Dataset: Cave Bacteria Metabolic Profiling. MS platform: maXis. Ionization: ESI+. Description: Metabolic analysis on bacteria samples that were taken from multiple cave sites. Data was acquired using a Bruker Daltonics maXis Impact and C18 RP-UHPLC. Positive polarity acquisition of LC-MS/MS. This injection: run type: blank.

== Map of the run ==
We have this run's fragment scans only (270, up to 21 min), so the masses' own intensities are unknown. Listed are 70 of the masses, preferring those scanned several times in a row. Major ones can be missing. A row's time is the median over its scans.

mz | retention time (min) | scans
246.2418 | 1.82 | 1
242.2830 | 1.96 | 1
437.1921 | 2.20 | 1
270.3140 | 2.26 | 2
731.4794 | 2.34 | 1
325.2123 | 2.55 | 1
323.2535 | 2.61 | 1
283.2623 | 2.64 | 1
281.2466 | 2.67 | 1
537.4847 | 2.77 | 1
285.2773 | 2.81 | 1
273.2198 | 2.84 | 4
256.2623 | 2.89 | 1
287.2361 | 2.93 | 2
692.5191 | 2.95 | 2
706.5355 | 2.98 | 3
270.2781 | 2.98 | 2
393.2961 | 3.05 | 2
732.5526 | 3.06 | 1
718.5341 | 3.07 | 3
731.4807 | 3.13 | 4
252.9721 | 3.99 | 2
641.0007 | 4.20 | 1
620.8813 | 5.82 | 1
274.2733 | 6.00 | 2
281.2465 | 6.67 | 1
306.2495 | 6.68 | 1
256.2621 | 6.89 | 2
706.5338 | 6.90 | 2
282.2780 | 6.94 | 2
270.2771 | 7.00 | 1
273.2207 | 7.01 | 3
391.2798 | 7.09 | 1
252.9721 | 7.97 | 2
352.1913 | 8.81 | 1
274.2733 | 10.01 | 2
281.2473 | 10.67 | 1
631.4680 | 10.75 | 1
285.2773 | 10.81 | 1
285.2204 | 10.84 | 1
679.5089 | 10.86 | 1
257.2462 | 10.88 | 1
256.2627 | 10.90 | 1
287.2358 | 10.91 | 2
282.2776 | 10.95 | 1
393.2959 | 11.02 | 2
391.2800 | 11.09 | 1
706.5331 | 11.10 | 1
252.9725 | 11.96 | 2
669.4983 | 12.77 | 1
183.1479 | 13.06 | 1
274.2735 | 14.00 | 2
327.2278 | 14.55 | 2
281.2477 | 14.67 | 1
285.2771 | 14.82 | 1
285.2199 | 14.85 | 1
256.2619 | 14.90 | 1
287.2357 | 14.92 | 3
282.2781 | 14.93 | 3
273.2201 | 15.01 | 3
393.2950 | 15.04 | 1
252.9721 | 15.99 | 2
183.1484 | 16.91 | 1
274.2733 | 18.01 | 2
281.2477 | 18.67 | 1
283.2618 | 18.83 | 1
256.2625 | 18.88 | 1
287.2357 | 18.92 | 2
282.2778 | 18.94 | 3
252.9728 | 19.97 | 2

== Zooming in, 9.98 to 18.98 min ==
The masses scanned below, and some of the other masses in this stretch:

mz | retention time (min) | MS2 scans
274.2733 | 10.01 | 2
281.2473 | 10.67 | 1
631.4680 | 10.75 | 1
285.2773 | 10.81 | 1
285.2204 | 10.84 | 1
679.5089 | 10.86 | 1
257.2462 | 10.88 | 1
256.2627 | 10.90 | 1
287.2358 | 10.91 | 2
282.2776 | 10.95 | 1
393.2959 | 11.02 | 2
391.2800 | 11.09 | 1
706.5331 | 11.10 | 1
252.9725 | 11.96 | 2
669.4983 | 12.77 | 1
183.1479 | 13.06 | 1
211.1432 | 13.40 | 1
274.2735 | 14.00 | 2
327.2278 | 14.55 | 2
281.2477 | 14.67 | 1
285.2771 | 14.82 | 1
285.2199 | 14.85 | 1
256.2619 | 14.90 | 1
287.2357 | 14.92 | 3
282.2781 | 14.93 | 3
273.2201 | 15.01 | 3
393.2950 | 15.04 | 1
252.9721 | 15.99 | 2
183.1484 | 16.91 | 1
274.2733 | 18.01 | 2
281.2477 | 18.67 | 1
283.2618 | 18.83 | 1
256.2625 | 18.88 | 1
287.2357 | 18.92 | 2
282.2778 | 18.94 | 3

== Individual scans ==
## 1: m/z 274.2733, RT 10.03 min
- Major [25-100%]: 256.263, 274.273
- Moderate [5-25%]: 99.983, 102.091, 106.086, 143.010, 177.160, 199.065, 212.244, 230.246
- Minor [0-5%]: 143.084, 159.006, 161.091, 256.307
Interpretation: Tentative composition C16H36NO2+.

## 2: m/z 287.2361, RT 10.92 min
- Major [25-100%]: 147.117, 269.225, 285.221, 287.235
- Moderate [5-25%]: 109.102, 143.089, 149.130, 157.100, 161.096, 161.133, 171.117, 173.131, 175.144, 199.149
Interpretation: Ion formula C20H31O+; adduct and structure open.
Peak formulas, by exact mass: 109.102 C8H13+; 147.117 C11H15+; 157.100 C12H13+; 161.096 C11H13O+; 161.133 C12H17+; 171.117 C13H15+; 173.131 C13H17+; 199.149 C15H19+; 269.225 C20H29+; 287.235 precursor

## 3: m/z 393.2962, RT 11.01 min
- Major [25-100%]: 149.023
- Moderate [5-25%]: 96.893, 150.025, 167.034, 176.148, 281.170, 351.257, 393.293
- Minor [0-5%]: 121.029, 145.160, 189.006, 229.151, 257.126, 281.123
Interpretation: Tentative composition C22H42NaO4+. This scan alone may not settle the call.

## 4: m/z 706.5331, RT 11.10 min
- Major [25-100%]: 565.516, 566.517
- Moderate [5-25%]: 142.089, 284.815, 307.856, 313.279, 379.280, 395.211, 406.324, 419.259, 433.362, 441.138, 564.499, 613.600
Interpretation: Tentatively the lipid PE 33:0 (C38H76NO8P, [M+H]+).
Peak formulas, by exact mass: 419.259 C21H40O6P+; 564.499 C35H66NO4+; 565.516 C36H69O4+; 566.517 C35H68NO4+

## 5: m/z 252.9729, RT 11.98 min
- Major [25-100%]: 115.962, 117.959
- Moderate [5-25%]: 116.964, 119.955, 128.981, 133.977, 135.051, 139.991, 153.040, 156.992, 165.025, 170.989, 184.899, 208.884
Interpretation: Likely inorganic or metal-containing ion. This scan alone may not settle the call.

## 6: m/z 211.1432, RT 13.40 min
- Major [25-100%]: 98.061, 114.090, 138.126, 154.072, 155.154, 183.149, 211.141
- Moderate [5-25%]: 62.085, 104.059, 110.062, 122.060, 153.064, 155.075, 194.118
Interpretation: Ranked ion formulas (unconfirmed): C11H19N2O2+, score 0.88. Top candidate: [M+H]+ of C11H18N2O2. If C11H19N2O2+: fragments: 194.118 C11H16NO2+, 183.149 C10H19N2O+, 155.154 C9H19N2+, 153.064 C7H9N2O2+, 138.126 C9H16N+, 122.060 C7H8NO+, 114.090 C6H12NO+, 98.061 C5H8NO+. Losses from the precursor: NH3 to 194.118, CO to 183.149.

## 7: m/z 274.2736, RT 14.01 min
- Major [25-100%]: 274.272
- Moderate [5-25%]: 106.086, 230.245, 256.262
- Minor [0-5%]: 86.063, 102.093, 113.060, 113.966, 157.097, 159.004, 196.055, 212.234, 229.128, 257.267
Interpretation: Tentative composition C16H36NO2+.
Peak formulas, by exact mass: 102.093 C5H12NO+; 106.086 C4H12NO2+; 256.262 C16H34NO+; 274.272 precursor
Chance of each structure: Palmitic acid, CCCCCCCCCCCCCCCC(=O)O as [M+NH4]+ 0.23; Lauryldiethanolamine, CCCCCCCCCCCCN(CCO)CCO as [M+H]+ 0.04; something else 0.73

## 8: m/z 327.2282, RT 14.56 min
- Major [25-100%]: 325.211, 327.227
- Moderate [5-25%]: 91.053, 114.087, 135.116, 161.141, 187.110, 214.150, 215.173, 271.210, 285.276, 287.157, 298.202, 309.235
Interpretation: Tentative composition C20H32NaO2+. Another ion of the same compound would help confirm this.

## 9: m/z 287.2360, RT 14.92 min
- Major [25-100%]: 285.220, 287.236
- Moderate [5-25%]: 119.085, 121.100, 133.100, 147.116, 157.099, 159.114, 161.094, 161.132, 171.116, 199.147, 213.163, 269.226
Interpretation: Ion formula C20H31O+; adduct and structure open.
Peak formulas, by exact mass: 119.085 C9H11+; 121.100 C9H13+; 133.100 C10H13+; 147.116 C11H15+; 161.094 C11H13O+; 161.132 C12H17+; 171.116 C13H15+; 199.147 C15H19+; 213.163 C16H21+; 269.226 C20H29+; 287.236 precursor

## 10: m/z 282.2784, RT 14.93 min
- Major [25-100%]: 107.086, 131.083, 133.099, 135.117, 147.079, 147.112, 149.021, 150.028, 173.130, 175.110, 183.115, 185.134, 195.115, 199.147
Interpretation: Tentative composition C18H36NO+. Some main peaks are unassigned, so the spectrum may be mixed.

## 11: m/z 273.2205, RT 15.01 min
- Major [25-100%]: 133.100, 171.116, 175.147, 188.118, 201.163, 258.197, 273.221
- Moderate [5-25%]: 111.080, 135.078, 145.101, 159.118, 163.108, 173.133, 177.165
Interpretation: Ion formula C19H29O+; adduct and structure open. This scan alone may not settle the call.
Peak formulas, by exact mass: 111.080 C7H11O+; 133.100 C10H13+; 145.101 C11H13+; 159.118 C12H15+; 171.116 C13H15+; 173.133 C13H17+; 175.147 C13H19+; 177.165 C13H21+; 201.163 C15H21+; 273.221 precursor

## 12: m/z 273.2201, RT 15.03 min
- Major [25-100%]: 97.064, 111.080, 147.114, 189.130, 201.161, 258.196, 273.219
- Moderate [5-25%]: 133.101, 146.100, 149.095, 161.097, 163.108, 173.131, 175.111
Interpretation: Tentative composition C19H29O+.
Peak formulas, by exact mass: 97.064 C6H9O+; 111.080 C7H11O+; 133.101 C10H13+; 149.095 C10H13O+; 161.097 C11H13O+; 173.131 C13H17+; 175.111 C12H15O+; 189.130 C13H17O+; 273.219 precursor

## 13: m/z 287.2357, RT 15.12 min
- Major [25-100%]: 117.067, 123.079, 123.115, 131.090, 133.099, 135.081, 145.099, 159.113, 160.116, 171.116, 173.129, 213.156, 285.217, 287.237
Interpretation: Tentative composition C20H31O+. Some main peaks are unassigned, so the spectrum may be mixed.

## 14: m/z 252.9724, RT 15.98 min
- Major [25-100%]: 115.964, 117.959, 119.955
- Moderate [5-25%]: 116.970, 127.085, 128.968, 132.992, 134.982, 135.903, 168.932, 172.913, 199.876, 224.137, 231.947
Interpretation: Likely inorganic or metal-containing ion. This scan alone may not settle the call.

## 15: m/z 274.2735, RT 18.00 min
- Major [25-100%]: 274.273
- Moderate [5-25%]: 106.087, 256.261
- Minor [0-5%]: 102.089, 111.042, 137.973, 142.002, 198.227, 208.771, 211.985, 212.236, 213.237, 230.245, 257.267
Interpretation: Ion formula C16H36NO2+; adduct and structure open.
Peak formulas, by exact mass: 106.087 C4H12NO2+; 212.236 C14H30N+; 256.261 C16H34NO+; 274.273 precursor
Chance of each structure: Lauryldiethanolamine, CCCCCCCCCCCCN(CCO)CCO as [M+H]+ 0.23; Palmitic acid, CCCCCCCCCCCCCCCC(=O)O as [M+NH4]+ 0.07; something else 0.70

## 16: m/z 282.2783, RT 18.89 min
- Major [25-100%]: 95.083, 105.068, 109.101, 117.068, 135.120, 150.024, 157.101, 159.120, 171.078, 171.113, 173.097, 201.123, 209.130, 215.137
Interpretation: Tentative composition C18H36NO+. This scan alone may not settle the call. Some main peaks are unassigned, so the spectrum may be mixed.

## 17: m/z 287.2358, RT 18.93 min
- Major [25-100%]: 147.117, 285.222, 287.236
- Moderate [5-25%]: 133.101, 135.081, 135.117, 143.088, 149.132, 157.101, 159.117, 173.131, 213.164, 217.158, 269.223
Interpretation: Ion formula C20H31O+; adduct and structure open.
Peak formulas, by exact mass: 133.101 C10H13+; 135.081 C9H11O+; 135.117 C10H15+; 147.117 C11H15+; 149.132 C11H17+; 157.101 C12H13+; 159.117 C12H15+; 173.131 C13H17+; 213.164 C16H21+; 217.158 C15H21O+; 287.236 precursor

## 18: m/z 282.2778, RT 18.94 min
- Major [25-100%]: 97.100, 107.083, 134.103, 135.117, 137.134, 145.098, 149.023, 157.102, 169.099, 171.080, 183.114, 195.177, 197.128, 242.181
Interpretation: Tentative composition C18H36NO+. This scan alone may not settle the call. Some main peaks are unassigned, so the spectrum may be mixed.

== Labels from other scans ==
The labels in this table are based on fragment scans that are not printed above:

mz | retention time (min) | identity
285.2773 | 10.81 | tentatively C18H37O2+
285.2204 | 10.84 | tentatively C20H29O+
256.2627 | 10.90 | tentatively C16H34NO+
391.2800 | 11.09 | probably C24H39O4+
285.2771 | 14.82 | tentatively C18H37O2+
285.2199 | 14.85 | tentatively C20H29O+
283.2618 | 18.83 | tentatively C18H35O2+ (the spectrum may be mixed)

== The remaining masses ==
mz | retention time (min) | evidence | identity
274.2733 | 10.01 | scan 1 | tentatively C16H36NO2+
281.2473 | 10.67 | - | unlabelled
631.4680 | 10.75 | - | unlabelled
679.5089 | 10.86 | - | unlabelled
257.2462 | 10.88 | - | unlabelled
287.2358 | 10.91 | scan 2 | C20H31O+
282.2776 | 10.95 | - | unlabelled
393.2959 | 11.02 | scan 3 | tentatively C22H42NaO4+
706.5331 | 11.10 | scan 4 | tentatively PE 33:0, C38H76NO8P [M+H]+
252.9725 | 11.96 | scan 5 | probably an inorganic or metal-containing ion
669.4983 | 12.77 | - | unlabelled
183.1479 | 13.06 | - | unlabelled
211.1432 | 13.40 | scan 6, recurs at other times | unlabelled (perhaps background, or a peak's tail)
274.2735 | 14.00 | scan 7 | tentatively C16H36NO2+
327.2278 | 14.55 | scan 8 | tentatively C20H32NaO2+
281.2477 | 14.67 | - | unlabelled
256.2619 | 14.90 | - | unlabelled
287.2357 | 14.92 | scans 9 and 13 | C20H31O+
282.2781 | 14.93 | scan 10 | tentatively C18H36NO+ (the spectrum may be mixed)
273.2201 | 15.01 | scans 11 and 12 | probably C19H29O+
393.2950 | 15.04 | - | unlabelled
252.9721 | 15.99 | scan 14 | probably an inorganic or metal-containing ion
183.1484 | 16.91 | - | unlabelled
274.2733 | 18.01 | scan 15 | C16H36NO2+
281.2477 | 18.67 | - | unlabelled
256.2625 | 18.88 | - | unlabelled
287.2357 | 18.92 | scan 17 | C20H31O+
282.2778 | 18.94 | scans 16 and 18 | tentatively C18H36NO+ (the spectrum may be mixed)